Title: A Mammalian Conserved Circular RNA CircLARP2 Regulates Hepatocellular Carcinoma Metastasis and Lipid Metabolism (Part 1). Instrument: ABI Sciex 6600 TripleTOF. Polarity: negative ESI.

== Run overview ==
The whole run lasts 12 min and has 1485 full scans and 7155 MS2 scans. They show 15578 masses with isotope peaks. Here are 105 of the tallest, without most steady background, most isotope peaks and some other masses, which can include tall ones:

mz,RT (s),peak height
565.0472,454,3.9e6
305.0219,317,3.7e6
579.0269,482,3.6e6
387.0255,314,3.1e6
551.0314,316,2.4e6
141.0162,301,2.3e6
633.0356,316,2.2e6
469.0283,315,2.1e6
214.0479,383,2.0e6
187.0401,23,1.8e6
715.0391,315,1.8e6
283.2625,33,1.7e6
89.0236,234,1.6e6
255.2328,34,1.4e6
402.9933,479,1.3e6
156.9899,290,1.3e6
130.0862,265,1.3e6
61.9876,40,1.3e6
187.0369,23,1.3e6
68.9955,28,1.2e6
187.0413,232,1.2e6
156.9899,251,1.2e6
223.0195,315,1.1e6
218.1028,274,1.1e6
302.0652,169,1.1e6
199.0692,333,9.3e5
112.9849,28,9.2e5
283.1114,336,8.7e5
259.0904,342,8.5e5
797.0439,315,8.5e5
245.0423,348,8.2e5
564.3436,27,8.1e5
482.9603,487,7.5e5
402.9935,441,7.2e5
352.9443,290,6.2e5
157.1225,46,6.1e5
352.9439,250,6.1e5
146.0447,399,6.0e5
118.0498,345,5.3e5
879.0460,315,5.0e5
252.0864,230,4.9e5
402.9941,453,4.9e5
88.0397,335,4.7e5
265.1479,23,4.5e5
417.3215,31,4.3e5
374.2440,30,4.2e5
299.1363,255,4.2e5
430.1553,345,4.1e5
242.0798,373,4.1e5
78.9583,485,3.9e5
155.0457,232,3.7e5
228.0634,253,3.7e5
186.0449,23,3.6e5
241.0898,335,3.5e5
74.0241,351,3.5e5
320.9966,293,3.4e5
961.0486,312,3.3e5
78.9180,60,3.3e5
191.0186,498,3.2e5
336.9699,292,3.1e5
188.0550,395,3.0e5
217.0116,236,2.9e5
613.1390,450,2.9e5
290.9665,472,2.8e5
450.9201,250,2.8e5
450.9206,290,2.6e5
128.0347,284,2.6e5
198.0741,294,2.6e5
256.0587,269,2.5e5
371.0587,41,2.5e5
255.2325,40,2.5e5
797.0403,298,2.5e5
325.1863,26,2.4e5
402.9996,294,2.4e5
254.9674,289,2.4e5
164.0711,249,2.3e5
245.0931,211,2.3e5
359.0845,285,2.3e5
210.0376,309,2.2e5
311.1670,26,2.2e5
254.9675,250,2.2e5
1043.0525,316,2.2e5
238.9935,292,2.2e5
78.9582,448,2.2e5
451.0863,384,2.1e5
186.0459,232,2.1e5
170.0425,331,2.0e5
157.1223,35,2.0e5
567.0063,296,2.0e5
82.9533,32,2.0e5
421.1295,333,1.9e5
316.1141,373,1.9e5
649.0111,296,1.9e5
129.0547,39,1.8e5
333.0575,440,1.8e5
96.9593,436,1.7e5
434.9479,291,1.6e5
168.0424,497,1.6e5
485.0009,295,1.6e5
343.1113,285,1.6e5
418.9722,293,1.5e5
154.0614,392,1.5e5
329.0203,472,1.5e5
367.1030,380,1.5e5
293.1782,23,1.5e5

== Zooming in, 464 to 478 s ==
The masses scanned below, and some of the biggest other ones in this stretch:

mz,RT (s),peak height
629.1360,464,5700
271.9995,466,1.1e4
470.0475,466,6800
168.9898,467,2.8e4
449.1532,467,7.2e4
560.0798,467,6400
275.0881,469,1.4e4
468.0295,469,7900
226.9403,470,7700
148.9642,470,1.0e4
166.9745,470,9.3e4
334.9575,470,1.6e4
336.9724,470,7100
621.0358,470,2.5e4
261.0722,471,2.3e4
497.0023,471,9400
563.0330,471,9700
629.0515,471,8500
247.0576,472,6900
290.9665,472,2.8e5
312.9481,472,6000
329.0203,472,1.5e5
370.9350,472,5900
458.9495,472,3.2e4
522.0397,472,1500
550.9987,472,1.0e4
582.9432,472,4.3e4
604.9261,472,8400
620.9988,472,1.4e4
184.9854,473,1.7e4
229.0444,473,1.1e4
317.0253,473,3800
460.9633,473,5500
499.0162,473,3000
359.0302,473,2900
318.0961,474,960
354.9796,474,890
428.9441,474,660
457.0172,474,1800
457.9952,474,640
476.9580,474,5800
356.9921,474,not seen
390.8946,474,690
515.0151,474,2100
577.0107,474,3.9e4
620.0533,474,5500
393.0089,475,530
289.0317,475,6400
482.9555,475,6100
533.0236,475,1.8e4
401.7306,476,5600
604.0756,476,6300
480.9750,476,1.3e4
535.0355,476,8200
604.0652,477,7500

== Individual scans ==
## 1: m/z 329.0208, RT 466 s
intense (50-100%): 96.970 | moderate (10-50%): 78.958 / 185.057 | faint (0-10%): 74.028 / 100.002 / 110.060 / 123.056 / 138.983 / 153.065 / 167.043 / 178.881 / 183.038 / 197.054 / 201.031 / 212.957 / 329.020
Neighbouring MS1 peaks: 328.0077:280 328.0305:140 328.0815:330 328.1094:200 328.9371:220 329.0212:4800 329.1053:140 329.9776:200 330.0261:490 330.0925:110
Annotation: Likely formula C8H15N2O8PS ([M-H]-, ion C8H14N2O8PS-).
Structure candidates for C8H15N2O8PS [M-H]-, most likely first:
- O=C(O)CNC(=O)C(CS)NC(=O)CCOP(=O)(O)O (in silico): 0.16
- something else: 0.84
Assigned peaks:
- 329.020 = C8H14N2O8PS- precursor
- 185.057 = C7H9N2O4-
- 123.056 = C6H7N2O-
- 96.970 = H2O4P-

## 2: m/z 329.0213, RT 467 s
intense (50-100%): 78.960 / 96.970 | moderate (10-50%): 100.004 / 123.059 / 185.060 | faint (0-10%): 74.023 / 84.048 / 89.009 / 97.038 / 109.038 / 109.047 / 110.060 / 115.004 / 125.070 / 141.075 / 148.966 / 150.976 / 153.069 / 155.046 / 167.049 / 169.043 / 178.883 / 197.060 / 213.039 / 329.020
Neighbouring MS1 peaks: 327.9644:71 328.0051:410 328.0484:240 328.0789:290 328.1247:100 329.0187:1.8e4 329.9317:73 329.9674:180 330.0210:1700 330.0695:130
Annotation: Likely formula C8H15N2O8PS ([M-H]-, ion C8H14N2O8PS-).
Structure candidates for C8H15N2O8PS [M-H]-, most likely first:
- O=C(O)CNC(=O)C(CS)NC(=O)CCOP(=O)(O)O (in silico): 0.16
- something else: 0.84
Assigned peaks:
- 329.020 = C8H14N2O8PS- precursor
- 153.069 = C5H14O3P-
- 123.059 = C3H11N2OS-
- 100.004 = C3H2NO3-
- 96.970 = H2O4P-

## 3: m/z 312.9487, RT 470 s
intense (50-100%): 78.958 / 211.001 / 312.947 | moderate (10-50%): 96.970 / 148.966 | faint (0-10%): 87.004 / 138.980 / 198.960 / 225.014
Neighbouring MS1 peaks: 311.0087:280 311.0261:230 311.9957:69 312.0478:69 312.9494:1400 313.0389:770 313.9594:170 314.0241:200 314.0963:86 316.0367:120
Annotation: Likely inorganic or metal-containing ion.

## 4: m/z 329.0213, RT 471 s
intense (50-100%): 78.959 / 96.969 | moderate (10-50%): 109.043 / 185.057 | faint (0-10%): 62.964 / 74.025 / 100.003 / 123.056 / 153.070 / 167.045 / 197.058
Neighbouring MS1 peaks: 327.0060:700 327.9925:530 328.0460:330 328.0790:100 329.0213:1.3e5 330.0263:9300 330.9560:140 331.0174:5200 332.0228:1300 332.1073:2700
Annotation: Likely formula C8H15N2O8PS ([M-H]-, ion C8H14N2O8PS-).
Structure candidates for C8H15N2O8PS [M-H]-, most likely first:
- O=C(O)CNC(=O)C(CS)NC(=O)CCOP(=O)(O)O (in silico): 0.16
- something else: 0.84
Assigned peaks:
- 185.057 = C7H9N2O4-
- 167.045 = C7H7N2O3-
- 123.056 = C6H7N2O-
- 100.003 = C3H2NO3-
- 96.969 = H2O4P-
- 78.959 = O3P-

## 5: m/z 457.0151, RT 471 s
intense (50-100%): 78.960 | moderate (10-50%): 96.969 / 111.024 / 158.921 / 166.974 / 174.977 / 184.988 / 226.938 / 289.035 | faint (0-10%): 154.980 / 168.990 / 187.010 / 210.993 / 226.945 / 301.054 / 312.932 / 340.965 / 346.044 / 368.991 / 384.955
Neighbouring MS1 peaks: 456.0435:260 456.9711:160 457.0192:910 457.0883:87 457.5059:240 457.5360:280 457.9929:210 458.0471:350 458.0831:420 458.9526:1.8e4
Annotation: Likely inorganic or metal-containing ion. The spectrum may be mixed.

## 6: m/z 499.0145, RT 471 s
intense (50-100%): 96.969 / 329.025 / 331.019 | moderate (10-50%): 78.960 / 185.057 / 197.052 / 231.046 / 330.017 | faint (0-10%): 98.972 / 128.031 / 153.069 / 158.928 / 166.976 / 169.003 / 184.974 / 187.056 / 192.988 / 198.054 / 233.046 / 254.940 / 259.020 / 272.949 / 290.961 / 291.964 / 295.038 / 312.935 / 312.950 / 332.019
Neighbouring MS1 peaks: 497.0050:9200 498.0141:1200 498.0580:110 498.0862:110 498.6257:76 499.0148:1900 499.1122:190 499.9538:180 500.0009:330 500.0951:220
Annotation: Likely inorganic or metal-containing ion. A better scan would help confirm this.

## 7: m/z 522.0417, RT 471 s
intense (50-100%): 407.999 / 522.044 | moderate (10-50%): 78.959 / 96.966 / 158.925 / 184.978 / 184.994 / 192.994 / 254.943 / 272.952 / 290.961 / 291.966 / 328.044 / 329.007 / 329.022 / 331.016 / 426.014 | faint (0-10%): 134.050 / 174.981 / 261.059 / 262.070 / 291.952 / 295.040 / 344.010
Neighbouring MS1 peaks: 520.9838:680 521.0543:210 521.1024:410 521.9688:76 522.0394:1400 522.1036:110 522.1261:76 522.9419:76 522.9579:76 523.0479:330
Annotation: The ion is C15H18N5O12P2-. A better scan would help confirm this.
Assigned peaks:
- 522.044 = C15H18N5O12P2- precursor
- 291.952 = C6H4N3O7P2-
- 192.994 = C4H7N2O3P2-
- 78.959 = O3P-

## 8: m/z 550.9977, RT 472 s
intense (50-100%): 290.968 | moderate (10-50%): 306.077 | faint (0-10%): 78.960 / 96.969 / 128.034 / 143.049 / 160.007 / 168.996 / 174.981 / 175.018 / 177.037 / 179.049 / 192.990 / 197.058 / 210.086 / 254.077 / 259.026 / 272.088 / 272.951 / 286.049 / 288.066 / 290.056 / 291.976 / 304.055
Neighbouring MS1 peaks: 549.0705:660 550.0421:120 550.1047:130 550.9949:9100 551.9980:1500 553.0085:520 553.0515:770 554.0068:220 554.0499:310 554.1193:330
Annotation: Likely formula C11H23O19P3 ([M-H]-, ion C11H22O19P3-).
Structure candidates for C11H23O19P3 [M-H]-, most likely first:
- O=P(O)(O)OC1OC(COP(=O)(O)OP(=O)(O)OC2OC(CO)C(O)C(O)C2O)C(O)C1O (in silico): 0.04
- O=P(O)(O)OC1C(O)C(O)C(O)C(O)C1OP(=O)(O)OC1C(O)C(O)C(O)C1OP(=O)(O)O (in silico): 0.03
- O=P(O)(O)OC1C(O)C(O)C(O)C(OP(=O)(O)OC2C(O)C(O)C(O)C2OP(=O)(O)O)C1O (in silico): 0.03
- something else: 0.90
Assigned peaks:
- 290.968 = C5H9O10P2-
- 143.049 = C10H7O-
- 96.969 = H2O4P-

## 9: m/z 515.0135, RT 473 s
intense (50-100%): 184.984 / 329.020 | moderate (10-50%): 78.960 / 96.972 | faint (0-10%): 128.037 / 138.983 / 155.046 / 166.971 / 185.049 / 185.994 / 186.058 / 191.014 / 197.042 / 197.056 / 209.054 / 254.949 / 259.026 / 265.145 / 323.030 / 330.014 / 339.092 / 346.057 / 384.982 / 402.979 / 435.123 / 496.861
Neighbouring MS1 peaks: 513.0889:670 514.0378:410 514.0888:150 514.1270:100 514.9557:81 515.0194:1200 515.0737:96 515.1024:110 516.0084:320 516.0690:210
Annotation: Likely inorganic or metal-containing ion.

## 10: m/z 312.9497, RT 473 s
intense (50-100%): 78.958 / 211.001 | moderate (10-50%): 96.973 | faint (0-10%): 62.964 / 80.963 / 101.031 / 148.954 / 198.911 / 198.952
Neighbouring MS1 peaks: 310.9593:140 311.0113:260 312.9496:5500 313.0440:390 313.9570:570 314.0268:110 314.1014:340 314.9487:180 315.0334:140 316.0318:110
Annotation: Likely inorganic or metal-containing ion.

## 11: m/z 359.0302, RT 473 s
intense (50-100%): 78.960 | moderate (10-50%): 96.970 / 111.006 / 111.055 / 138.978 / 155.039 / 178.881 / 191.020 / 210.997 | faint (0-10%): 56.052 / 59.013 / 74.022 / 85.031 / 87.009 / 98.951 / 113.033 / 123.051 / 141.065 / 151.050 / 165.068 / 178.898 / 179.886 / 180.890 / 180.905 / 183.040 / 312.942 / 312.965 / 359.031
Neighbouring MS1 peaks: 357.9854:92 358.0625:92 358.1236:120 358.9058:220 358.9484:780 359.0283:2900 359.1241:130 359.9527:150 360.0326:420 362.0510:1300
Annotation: Likely inorganic or metal-containing ion.

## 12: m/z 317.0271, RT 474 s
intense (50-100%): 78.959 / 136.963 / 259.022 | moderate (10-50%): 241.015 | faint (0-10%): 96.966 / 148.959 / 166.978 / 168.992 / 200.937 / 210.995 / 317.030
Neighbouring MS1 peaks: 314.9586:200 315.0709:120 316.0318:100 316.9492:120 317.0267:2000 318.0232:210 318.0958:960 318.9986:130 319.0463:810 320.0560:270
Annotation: Likely formula C8H15O11P ([M-H]-, ion C8H14O11P-).
Assigned peaks:
- 317.030 = C8H14O11P- precursor
- 259.022 = C6H12O9P- loss of C2H2O2
- 78.959 = O3P-

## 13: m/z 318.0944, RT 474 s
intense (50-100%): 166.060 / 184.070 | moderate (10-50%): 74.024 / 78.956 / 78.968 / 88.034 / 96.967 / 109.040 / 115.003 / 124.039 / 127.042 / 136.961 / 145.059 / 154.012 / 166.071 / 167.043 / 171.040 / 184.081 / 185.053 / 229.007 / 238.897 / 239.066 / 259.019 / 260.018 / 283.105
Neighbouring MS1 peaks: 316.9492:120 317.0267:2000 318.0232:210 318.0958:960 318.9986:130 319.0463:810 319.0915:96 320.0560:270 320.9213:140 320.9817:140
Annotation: Tentative composition C11H16N3O8-.
Assigned peaks:
- 259.019 = C8H7N2O8- loss of C3H9N
- 239.066 = C10H11N2O5- loss of CH5NO3
- 171.040 = C6H7N2O4-
- 166.071 = C5H12NO5-
- 127.042 = C9H5N-•
- 115.003 = C4H3O4-
- 109.040 = C5H5N2O-
- 74.024 = C2H4NO2-

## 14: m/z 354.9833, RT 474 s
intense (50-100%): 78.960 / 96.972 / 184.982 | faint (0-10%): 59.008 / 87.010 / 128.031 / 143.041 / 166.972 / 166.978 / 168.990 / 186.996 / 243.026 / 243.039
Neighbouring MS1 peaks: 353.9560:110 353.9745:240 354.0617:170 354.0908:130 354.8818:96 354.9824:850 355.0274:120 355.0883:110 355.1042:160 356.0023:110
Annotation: The ion is C6H13O13P2-. Another ion of the same compound would help confirm this. Much of the strong signal is not assigned to this ion.

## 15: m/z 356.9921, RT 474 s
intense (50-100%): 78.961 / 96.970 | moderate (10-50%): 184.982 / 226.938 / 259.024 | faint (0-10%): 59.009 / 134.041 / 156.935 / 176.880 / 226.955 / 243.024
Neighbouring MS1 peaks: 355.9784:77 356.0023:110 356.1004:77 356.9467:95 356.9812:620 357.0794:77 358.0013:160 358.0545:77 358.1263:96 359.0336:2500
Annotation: Likely inorganic or metal-containing ion.

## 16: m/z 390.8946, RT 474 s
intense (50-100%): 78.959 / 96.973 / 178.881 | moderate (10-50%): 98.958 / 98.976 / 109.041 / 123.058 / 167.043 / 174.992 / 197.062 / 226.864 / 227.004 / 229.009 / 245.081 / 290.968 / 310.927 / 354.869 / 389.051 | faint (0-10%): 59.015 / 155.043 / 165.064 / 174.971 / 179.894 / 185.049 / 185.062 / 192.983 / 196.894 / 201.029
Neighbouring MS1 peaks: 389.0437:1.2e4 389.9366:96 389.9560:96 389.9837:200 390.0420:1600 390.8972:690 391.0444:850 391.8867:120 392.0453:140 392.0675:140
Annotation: Low-mass fragments fit 59.015 C2H3O2-. The spectrum may be mixed.

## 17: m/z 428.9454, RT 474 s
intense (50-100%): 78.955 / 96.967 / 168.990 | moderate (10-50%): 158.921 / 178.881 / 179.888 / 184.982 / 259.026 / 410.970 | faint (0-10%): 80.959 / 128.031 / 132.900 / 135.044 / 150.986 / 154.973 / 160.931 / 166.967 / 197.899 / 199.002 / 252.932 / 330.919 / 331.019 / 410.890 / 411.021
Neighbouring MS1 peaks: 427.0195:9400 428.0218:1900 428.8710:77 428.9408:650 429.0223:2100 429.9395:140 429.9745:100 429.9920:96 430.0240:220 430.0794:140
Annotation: Likely inorganic or metal-containing ion.

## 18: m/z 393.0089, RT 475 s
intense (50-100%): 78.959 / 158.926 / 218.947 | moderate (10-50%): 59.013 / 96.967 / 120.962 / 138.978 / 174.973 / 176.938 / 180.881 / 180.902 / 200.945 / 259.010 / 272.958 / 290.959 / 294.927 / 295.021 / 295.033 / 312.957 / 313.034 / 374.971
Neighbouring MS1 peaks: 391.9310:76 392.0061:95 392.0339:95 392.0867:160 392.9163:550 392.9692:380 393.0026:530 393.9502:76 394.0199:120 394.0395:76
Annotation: Likely inorganic or metal-containing ion.

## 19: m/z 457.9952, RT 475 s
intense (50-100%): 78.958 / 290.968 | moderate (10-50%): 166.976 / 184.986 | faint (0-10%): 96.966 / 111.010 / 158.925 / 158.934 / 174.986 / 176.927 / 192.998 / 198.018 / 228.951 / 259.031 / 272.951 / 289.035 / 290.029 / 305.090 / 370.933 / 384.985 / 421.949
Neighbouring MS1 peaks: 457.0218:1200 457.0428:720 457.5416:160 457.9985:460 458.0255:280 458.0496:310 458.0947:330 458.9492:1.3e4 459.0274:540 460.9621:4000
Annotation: Likely inorganic or metal-containing ion. The spectrum may be mixed.

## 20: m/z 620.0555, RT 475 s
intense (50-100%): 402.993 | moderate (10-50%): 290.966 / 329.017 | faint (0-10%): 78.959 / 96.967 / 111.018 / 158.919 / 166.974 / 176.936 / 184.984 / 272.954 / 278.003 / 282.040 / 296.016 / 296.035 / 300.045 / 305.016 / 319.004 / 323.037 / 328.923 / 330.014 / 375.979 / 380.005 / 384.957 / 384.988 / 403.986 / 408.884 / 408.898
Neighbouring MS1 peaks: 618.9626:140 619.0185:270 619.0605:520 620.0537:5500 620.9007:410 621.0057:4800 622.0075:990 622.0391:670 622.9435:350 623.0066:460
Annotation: Tentatively CC(=O)NC1C(OP(=O)(O)OP(=O)(O)OCC2OC(n3ccc(=O)[nH]c3=O)C(O)C2O)OC(C(=O)O)C(O)C1O (C17H25N3O18P2, [M-H]-). A better scan would help confirm this.
Structure candidates for C17H25N3O18P2 [M-H]-, most likely first:
- CC(=O)NC1C(OP(=O)(O)OP(=O)(O)OCC2OC(n3ccc(=O)[nH]c3=O)C(O)C2O)OC(C(=O)O)C(O)C1O: 0.58
- CC(=O)NC1C(O)OC(C(=O)OP(=O)(O)OP(=O)(O)OCC2OC(n3ccc(=O)[nH]c3=O)C(O)C2O)C(O)C1O: 0.06
- COP(=O)(OC1OC(n2ccc(=O)[nH]c2=O)C(O)C1O)OP(=O)(O)OC(=O)C1OC(O)C(NC(C)=O)C(O)C1O: 0.03
- something else: 0.33
Assigned peaks:
- 78.959 = O3P-

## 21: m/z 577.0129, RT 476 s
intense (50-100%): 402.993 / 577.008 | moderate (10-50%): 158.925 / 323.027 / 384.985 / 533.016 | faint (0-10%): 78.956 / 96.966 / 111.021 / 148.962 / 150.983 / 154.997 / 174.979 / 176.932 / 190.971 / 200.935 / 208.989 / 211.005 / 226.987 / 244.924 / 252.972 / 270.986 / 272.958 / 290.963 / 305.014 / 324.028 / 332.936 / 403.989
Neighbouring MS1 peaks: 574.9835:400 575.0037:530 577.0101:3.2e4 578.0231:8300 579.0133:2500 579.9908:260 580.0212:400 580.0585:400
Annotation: Likely formula C15H20N2O18P2 ([M-H]-, ion C15H19N2O18P2-).
Structure candidates for C15H20N2O18P2 [M-H]-, most likely first:
- O=C(O)C1OC(OP(=O)(O)OP(=O)(O)OCC2OC(n3ccc(=O)[nH]c3=O)C(O)C2O)C(O)C(O)C1=O (in silico): 0.15
- something else: 0.85
Assigned peaks:
- 577.008 = C15H19N2O18P2- precursor
- 244.924 = C3H3O9P2-

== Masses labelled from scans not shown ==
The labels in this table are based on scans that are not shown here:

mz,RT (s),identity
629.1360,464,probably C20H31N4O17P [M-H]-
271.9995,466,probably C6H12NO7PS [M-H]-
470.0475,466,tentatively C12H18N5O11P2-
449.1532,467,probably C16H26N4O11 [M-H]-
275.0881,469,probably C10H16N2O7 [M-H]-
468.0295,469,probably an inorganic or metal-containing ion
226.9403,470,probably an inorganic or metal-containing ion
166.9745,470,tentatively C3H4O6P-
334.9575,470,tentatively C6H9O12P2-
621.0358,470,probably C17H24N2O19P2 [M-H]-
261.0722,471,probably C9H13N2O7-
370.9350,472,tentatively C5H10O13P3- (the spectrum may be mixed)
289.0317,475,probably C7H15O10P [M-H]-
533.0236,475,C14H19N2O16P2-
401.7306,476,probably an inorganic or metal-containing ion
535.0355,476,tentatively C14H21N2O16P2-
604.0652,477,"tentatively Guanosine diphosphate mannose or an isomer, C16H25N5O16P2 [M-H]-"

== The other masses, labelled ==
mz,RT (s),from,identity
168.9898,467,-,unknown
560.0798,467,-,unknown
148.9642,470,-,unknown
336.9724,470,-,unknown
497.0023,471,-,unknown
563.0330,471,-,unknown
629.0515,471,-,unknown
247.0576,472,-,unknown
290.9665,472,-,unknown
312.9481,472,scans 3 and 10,probably an inorganic or metal-containing ion
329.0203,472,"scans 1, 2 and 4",probably C8H15N2O8PS [M-H]-
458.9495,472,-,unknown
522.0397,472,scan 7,probably C15H18N5O12P2-
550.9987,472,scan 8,probably C11H23O19P3 [M-H]-
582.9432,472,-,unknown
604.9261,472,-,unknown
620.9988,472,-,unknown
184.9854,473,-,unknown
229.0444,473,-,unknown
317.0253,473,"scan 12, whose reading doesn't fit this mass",unknown
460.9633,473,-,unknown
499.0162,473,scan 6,probably an inorganic or metal-containing ion
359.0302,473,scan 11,probably an inorganic or metal-containing ion
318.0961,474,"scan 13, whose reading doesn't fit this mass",unknown
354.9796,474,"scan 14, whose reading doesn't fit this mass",unknown
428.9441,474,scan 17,probably an inorganic or metal-containing ion
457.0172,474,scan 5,probably an inorganic or metal-containing ion
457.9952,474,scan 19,probably an inorganic or metal-containing ion
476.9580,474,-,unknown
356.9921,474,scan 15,"probably an inorganic or metal-containing ion (not in the survey scan, so doubtful)"
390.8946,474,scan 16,unknown
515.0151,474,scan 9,probably an inorganic or metal-containing ion
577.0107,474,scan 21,probably C15H20N2O18P2 [M-H]-
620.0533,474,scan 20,"tentatively CC(=O)NC1C(OP(=O)(O)OP(=O)(O)OCC2OC(n3ccc(=O)[nH]c3=O)C(O)C2O)OC(C(=O)O)C(O)C1O, C17H25N3O18P2 [M-H]-"
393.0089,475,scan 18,probably an inorganic or metal-containing ion
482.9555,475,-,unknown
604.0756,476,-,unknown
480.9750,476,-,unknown